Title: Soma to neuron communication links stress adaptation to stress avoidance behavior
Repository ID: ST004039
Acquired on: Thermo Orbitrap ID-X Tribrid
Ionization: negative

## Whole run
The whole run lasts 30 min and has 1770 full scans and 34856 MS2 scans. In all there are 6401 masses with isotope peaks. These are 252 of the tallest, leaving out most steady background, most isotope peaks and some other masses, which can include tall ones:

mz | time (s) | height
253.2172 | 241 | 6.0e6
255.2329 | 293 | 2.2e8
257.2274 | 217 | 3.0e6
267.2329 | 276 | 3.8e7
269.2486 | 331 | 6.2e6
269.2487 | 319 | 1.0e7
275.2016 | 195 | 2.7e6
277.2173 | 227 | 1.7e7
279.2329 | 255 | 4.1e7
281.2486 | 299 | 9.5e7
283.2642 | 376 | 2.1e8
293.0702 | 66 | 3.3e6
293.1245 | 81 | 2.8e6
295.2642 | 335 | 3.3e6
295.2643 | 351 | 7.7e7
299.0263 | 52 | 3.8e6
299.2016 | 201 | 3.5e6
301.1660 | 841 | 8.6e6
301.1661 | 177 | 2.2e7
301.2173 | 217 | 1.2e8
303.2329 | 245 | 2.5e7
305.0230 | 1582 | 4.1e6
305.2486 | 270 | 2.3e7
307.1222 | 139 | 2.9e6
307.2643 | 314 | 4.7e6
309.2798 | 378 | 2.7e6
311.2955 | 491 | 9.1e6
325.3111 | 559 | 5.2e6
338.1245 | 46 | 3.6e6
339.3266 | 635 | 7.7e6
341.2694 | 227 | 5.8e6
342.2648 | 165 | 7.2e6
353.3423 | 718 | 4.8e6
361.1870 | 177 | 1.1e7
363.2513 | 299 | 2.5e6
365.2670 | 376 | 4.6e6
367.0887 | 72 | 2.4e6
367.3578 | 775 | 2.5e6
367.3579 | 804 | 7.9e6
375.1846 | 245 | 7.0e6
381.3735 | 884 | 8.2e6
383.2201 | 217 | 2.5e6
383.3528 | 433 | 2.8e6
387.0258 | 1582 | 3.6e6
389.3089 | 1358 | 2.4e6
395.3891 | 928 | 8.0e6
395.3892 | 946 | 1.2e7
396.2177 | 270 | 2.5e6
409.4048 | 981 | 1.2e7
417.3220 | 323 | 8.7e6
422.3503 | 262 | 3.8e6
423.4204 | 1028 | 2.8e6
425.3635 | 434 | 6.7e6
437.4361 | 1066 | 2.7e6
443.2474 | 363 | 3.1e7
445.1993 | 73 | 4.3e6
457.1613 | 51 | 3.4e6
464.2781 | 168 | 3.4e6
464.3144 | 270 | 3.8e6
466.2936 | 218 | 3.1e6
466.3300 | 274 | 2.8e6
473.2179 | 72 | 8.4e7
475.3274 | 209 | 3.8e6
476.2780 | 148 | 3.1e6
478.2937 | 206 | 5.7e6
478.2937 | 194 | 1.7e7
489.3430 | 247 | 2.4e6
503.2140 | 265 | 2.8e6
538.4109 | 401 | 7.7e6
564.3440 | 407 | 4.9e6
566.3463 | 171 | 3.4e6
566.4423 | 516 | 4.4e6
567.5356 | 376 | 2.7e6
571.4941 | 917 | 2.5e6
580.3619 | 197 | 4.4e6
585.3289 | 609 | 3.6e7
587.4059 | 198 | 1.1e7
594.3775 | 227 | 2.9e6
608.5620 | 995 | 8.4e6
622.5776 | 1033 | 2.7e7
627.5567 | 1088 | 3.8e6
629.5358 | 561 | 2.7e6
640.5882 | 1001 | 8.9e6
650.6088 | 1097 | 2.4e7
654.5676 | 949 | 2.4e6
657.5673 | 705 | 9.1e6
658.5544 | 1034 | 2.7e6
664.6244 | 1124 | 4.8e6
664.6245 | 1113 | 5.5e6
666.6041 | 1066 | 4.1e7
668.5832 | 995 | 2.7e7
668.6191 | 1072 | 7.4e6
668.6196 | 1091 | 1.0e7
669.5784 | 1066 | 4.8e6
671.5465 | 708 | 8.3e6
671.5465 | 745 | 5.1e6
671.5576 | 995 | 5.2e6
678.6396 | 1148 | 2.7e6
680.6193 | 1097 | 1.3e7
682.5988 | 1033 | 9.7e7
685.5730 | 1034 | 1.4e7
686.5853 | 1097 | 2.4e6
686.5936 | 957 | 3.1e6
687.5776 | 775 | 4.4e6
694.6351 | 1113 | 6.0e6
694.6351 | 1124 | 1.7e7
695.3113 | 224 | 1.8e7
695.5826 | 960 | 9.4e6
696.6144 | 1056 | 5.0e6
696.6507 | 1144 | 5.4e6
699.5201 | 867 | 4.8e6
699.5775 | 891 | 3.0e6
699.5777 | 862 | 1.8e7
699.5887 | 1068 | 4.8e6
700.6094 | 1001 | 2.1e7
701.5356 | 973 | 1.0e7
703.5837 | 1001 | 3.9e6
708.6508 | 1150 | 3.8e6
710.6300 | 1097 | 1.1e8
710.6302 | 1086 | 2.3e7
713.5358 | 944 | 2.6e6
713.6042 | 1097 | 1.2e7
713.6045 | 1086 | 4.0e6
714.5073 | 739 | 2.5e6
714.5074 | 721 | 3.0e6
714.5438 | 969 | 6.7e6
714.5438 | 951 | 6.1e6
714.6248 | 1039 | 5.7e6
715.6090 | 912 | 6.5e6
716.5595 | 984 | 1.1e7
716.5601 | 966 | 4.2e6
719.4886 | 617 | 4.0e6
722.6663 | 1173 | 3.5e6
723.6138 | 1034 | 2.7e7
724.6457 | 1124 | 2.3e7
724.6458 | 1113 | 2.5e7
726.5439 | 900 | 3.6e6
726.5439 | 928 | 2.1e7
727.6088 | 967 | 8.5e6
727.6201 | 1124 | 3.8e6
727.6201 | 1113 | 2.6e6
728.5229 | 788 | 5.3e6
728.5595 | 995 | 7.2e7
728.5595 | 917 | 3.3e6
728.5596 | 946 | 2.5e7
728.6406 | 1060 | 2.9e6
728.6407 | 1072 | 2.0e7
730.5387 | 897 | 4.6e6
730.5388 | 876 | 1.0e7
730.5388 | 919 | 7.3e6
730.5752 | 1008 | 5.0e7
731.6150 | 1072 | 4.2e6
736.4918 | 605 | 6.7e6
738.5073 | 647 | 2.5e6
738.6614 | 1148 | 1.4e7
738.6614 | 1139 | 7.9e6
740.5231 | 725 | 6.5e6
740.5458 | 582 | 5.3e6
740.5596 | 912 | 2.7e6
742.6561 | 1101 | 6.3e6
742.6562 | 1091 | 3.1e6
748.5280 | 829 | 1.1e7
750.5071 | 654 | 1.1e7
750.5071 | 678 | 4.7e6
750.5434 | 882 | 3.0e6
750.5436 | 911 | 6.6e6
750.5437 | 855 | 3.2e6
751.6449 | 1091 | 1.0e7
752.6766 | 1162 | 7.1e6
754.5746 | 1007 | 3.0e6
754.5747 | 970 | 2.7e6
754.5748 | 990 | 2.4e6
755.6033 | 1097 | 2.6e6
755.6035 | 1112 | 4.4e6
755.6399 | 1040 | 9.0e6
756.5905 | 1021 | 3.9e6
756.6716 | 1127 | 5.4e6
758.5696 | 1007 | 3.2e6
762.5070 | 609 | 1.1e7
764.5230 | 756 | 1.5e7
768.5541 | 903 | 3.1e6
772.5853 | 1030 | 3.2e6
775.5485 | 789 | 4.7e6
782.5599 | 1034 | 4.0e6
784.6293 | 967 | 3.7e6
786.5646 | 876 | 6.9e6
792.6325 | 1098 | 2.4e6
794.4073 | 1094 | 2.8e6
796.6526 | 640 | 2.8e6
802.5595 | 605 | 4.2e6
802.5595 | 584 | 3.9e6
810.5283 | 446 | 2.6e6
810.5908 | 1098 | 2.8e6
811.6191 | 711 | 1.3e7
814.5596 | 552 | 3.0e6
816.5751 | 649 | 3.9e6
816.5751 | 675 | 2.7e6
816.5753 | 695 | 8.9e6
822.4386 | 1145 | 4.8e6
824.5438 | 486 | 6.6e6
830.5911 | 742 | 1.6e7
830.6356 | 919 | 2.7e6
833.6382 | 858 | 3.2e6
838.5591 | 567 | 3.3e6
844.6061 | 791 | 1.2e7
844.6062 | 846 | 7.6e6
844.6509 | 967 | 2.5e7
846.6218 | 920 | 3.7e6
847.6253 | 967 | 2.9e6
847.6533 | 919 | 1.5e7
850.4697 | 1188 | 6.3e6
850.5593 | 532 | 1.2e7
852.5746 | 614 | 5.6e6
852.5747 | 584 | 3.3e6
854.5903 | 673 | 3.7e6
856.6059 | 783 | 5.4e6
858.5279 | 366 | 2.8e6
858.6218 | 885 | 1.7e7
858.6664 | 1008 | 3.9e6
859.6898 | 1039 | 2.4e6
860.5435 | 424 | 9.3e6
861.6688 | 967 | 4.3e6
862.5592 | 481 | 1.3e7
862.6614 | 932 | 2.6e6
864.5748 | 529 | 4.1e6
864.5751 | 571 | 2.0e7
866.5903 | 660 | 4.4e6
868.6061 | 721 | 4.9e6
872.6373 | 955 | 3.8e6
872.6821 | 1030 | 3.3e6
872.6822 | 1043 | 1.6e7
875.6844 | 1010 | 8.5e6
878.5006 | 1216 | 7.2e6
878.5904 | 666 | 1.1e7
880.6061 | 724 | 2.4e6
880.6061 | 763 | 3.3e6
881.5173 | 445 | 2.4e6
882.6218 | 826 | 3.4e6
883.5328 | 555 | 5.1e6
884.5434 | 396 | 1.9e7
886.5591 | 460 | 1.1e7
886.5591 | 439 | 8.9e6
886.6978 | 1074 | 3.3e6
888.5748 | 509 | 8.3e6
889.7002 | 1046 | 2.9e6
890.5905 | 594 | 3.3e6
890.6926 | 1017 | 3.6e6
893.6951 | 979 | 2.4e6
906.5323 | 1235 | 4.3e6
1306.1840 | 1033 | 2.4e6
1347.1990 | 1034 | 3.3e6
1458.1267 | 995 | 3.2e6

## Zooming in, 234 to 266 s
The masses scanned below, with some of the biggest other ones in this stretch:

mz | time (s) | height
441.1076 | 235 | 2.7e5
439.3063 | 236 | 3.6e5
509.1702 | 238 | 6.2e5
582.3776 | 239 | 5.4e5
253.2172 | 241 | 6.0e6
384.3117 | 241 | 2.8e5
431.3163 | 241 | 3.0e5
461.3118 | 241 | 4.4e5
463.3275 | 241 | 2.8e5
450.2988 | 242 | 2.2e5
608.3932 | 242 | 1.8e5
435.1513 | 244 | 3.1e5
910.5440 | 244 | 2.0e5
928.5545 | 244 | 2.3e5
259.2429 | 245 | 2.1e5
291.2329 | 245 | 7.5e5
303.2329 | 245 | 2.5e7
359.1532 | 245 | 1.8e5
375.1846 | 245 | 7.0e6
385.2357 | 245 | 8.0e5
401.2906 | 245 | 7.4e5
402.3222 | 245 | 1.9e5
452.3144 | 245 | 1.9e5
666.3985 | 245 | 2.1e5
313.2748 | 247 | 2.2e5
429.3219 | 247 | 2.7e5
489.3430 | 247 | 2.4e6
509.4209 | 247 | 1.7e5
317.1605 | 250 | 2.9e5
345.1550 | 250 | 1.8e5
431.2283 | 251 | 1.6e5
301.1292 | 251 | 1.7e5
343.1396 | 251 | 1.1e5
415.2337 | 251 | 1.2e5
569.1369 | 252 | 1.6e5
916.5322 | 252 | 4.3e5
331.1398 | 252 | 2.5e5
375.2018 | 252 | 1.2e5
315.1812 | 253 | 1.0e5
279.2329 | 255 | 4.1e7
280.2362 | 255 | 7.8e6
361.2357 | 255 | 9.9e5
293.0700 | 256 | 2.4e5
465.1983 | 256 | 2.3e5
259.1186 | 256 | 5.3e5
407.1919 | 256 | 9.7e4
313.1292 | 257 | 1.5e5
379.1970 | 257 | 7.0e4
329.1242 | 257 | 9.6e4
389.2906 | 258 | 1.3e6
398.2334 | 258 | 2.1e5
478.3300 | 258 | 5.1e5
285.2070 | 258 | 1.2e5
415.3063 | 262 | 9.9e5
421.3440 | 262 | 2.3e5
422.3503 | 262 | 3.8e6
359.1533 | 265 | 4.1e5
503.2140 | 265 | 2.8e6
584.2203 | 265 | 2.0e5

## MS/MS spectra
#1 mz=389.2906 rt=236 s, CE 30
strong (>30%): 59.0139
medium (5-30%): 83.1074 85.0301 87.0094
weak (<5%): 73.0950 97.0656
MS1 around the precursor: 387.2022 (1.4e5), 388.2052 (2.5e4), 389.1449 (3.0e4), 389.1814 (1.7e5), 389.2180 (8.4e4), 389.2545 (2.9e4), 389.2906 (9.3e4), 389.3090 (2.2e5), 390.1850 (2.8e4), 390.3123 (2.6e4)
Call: The ion is C21H41O6-. Estimated probability 0.94.
Assigned peaks:
  m/z 97.0656 C6H9O-
  m/z 87.0094 C3H3O3-
  m/z 85.0301 C4H5O2-
  m/z 59.0139 C2H3O2-

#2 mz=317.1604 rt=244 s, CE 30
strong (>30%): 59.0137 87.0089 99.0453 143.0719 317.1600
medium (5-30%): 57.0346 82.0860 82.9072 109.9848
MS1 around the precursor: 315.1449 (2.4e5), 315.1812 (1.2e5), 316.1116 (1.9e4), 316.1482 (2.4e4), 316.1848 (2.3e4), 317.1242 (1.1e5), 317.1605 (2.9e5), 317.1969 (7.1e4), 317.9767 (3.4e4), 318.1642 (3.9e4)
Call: The ion is C15H25O7-. Estimated probability 0.92.
Assigned peaks:
  m/z 317.1600 precursor
  m/z 143.0719 C7H11O3-
  m/z 99.0453 C5H7O2-
  m/z 87.0089 C3H3O3-
  m/z 59.0137 C2H3O2-
  m/z 57.0346 C3H5O-

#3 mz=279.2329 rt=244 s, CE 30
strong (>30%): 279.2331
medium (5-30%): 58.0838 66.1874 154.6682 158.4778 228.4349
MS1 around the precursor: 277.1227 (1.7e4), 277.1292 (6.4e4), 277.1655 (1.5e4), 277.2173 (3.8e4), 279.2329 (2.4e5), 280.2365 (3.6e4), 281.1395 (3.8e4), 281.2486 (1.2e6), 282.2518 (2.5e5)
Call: Best ion formula, uncertain: C18H31O2-. A better scan would help confirm this.

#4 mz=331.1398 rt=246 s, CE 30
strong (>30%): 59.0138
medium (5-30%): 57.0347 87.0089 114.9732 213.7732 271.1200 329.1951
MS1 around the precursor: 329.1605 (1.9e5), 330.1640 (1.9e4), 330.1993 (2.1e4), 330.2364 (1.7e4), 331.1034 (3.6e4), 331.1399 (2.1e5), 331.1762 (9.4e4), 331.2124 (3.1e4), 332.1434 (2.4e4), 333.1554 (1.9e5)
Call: The ion is C15H23O8-. Estimated probability 0.99.
Assigned peaks:
  m/z 87.0089 C3H3O3-
  m/z 59.0138 C2H3O2-
  m/z 57.0347 C3H5O-

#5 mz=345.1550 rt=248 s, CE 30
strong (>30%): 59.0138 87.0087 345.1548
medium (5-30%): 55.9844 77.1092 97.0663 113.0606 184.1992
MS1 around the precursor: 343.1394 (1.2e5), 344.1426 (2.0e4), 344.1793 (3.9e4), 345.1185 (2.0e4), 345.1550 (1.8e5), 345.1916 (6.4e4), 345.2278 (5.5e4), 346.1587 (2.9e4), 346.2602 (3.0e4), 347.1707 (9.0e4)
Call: The ion is C16H25O8-. Estimated probability 0.97.
Assigned peaks:
  m/z 345.1548 precursor
  m/z 113.0606 C6H9O2-
  m/z 97.0663 C6H9O-
  m/z 87.0087 C3H3O3-
  m/z 59.0138 C2H3O2-

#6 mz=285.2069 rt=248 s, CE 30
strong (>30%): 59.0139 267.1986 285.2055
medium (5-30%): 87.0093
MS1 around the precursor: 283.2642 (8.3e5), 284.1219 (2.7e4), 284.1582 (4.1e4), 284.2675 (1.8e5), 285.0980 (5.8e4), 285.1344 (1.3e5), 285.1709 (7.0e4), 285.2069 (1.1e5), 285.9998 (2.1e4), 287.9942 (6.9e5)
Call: The ion is C16H29O4-. Estimated probability 1.00.
Assigned peaks:
  m/z 285.2055 precursor
  m/z 87.0093 C3H3O3-
  m/z 59.0139 C2H3O2-

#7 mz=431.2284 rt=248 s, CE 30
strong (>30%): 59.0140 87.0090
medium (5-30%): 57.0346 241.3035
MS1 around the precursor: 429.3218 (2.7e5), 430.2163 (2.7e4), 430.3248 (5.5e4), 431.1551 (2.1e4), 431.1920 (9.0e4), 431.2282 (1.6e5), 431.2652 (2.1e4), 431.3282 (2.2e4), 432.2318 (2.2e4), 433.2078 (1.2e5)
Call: The ion is C21H35O9-. Estimated probability 0.93.
Assigned peaks:
  m/z 87.0090 C3H3O3-
  m/z 59.0140 C2H3O2-
  m/z 57.0346 C3H5O-

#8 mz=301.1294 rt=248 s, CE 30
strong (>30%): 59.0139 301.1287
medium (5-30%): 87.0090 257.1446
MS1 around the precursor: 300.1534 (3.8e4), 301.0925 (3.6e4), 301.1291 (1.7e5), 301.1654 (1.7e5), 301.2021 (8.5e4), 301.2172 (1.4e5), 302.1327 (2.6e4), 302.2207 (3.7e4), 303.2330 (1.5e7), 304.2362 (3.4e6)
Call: The ion is C14H21O7-. Estimated probability 0.91.
Assigned peaks:
  m/z 301.1287 precursor
  m/z 87.0090 C3H3O3-
  m/z 59.0139 C2H3O2-

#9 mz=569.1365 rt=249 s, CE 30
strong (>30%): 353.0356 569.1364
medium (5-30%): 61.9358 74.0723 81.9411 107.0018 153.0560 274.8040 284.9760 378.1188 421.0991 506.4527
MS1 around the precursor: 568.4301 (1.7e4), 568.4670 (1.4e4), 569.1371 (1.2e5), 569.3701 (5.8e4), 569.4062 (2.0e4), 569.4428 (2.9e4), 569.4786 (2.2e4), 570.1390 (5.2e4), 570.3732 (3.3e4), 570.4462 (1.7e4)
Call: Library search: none. Formula: undetermined. The spectrum may be mixed.

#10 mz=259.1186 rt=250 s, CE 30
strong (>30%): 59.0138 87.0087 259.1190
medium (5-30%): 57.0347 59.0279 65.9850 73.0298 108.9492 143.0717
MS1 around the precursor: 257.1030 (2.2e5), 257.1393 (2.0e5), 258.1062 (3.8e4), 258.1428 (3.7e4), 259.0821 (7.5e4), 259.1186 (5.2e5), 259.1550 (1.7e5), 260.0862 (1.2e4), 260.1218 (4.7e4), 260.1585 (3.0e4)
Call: The ion is C12H19O6-. Estimated probability 1.00.
Assigned peaks:
  m/z 259.1190 precursor
  m/z 143.0717 C7H11O3-
  m/z 87.0087 C3H3O3-
  m/z 73.0298 C3H5O2-
  m/z 59.0138 C2H3O2-
  m/z 57.0347 C3H5O-

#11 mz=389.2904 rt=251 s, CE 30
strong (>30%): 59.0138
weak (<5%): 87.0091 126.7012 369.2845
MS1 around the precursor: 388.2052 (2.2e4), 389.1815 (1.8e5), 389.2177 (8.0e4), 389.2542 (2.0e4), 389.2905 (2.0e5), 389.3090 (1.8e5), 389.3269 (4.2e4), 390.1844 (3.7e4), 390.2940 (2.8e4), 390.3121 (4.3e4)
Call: The ion is C21H41O6-. A better scan would help confirm this. Estimated probability 0.96. The spectrum may be mixed.
Assigned peaks:
  m/z 87.0091 C3H3O3-
  m/z 59.0138 C2H3O2-

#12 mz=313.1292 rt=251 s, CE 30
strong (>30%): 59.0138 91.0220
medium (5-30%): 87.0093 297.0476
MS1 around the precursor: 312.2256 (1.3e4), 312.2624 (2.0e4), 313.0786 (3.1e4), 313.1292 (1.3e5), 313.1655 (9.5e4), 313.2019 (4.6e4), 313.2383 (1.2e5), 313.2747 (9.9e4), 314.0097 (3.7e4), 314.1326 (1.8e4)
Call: The ion is C15H21O7-. This ion alone may not settle the call. Estimated probability 0.91.
Assigned peaks:
  m/z 87.0093 C3H3O3-
  m/z 59.0138 C2H3O2-

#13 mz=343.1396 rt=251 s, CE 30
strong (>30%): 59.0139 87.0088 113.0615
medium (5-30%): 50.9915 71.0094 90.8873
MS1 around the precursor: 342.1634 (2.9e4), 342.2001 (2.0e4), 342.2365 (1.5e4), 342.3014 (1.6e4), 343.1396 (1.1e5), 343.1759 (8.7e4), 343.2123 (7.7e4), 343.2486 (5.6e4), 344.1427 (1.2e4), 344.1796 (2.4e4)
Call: Best ion formula, uncertain: C16H23O8-. Estimated probability 0.80. The spectrum may be mixed.
Assigned peaks:
  m/z 113.0615 C6H9O2-
  m/z 87.0088 C3H3O3-
  m/z 59.0139 C2H3O2-

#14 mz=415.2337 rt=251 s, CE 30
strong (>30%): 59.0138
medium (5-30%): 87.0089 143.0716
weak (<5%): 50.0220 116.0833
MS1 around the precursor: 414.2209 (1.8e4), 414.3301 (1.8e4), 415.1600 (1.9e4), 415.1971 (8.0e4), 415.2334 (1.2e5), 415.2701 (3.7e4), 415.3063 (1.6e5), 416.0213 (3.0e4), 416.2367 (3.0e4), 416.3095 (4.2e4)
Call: The ion is C21H35O8-. Estimated probability 0.98.
Assigned peaks:
  m/z 143.0716 C7H11O3-
  m/z 87.0089 C3H3O3-
  m/z 59.0138 C2H3O2-

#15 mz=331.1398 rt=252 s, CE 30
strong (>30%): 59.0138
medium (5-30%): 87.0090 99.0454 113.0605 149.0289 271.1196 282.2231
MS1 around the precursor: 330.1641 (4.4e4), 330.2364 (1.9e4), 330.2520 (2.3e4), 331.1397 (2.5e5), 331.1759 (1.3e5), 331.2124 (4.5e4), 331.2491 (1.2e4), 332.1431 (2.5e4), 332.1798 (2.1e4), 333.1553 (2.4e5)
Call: The ion is C15H23O8-. Estimated probability 0.99.
Assigned peaks:
  m/z 271.1196 C13H19O6- (C2H4O2 lost)
  m/z 113.0605 C6H9O2-
  m/z 99.0454 C5H7O2-
  m/z 87.0090 C3H3O3-
  m/z 59.0138 C2H3O2-

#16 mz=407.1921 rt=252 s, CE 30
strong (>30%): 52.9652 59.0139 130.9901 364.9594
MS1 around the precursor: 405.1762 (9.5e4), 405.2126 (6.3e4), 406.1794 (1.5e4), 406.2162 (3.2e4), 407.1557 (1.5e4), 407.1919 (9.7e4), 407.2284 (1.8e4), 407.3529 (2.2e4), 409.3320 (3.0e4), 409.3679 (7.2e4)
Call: Best ion formula, uncertain: C18H31O10-. A better scan would help confirm this. Much of the strong signal is not assigned to this ion.

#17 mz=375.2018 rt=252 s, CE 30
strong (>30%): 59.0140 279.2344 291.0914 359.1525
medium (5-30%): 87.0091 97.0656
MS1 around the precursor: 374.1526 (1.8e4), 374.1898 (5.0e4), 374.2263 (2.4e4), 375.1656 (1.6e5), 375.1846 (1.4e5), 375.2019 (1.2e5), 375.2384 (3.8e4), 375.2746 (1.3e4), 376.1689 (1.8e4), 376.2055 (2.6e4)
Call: Best ion formula, uncertain: C18H31O8-. A better scan would help confirm this. Much of the strong signal is not assigned to this ion. The spectrum may be mixed.

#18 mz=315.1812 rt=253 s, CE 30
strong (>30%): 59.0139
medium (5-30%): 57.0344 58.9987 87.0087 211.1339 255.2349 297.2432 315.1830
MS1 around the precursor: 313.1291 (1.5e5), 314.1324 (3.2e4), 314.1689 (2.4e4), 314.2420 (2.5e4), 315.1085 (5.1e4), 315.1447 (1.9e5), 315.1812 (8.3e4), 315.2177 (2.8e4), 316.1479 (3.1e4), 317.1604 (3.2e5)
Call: Best ion formula, uncertain: C16H27O6-. Estimated probability 0.66. The spectrum may be mixed.
Assigned peaks:
  m/z 315.1830 precursor
  m/z 211.1339 C12H19O3-
  m/z 87.0087 C3H3O3-
  m/z 59.0139 C2H3O2-
  m/z 57.0344 C3H5O-

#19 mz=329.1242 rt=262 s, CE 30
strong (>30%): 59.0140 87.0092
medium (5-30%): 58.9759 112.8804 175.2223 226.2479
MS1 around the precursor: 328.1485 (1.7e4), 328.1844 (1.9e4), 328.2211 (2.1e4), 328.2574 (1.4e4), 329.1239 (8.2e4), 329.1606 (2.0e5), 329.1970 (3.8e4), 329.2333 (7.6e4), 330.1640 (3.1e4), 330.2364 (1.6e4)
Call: Best ion formula, uncertain: C15H21O8-. Estimated probability 0.65. The spectrum may be mixed.
Assigned peaks:
  m/z 87.0092 C3H3O3-
  m/z 59.0140 C2H3O2-

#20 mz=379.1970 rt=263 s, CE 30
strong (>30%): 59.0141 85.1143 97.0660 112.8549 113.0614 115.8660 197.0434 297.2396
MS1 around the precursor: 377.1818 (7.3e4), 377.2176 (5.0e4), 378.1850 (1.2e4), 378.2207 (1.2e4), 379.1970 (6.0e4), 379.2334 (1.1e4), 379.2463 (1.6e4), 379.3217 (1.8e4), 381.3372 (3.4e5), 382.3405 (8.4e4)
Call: Best ion formula, uncertain: C17H31O9-. A better scan would help confirm this. Much of the strong signal is not assigned to this ion.

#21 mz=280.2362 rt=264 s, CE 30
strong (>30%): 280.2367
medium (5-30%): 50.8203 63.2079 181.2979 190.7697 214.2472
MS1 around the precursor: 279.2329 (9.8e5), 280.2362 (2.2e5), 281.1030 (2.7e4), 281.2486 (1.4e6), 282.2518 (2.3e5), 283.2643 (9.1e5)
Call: Best ion formula, uncertain: C18H31O2-. What was isolated is the M+1 isotope of that ion.

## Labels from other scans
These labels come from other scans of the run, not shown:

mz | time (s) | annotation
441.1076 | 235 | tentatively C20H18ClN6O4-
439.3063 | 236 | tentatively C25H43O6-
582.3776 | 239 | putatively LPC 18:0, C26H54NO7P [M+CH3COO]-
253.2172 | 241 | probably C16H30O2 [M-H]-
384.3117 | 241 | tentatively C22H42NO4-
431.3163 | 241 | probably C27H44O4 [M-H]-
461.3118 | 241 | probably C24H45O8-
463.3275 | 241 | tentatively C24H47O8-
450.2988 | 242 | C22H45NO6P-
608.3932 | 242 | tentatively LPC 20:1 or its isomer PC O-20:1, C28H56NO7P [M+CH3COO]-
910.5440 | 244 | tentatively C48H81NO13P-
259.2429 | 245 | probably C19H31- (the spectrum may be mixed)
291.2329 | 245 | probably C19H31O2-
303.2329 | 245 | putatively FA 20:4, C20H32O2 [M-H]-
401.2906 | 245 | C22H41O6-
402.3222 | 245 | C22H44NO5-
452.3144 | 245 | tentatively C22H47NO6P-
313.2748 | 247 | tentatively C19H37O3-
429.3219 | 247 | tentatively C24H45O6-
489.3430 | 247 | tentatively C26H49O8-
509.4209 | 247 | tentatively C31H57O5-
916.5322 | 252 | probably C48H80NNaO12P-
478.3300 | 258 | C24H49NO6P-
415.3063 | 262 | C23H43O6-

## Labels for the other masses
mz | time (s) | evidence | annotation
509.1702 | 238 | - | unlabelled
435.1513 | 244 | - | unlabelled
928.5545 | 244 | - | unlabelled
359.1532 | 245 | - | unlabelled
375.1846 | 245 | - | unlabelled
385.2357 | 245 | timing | probably [M-H+CH3COONa]- of the molecule that gives 303.2329 (putatively FA 20:4)
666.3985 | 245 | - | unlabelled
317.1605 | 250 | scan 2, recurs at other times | C15H25O7- (perhaps background, or a peak's tail)
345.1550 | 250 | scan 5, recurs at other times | C16H25O8- (perhaps background, or a peak's tail)
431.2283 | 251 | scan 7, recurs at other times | C21H35O9- (perhaps background, or a peak's tail)
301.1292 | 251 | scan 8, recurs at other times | C14H21O7- (perhaps background, or a peak's tail)
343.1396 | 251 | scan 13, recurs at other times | tentatively C16H23O8- (the spectrum may be mixed) (perhaps background, or a peak's tail)
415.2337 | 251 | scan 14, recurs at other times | C21H35O8- (perhaps background, or a peak's tail)
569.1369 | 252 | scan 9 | unlabelled
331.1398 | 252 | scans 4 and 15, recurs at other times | C15H23O8- (perhaps background, or a peak's tail)
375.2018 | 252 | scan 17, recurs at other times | tentatively C18H31O8- (the spectrum may be mixed) (perhaps background, or a peak's tail)
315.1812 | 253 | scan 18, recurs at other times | tentatively C16H27O6- (the spectrum may be mixed) (perhaps background, or a peak's tail)
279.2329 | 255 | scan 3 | tentatively C18H31O2-
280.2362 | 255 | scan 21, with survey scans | probably an isotope peak of 279.2329
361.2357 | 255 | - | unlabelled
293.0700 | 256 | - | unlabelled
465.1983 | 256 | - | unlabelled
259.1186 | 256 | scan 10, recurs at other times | C12H19O6- (perhaps background, or a peak's tail)
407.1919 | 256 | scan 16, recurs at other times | tentatively C18H31O10- (the spectrum may be mixed) (perhaps background, or a peak's tail)
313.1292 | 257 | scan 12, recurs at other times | probably C15H21O7- (perhaps background, or a peak's tail)
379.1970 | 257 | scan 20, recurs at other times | tentatively C17H31O9- (the spectrum may be mixed) (perhaps background, or a peak's tail)
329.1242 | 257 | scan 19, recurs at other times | tentatively C15H21O8- (the spectrum may be mixed) (perhaps background, or a peak's tail)
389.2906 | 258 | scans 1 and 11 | C21H41O6-
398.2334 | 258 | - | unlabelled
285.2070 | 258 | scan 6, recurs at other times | C16H29O4- (perhaps background, or a peak's tail)
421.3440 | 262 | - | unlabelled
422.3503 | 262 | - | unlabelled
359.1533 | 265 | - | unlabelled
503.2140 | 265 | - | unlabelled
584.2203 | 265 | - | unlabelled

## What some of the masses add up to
- At 245 s, 2 masses probably come from one molecule, putatively FA 20:4 (C20H32O2): 303.2329 [M-H]- and 385.2357 [M-H+CH3COONa]-.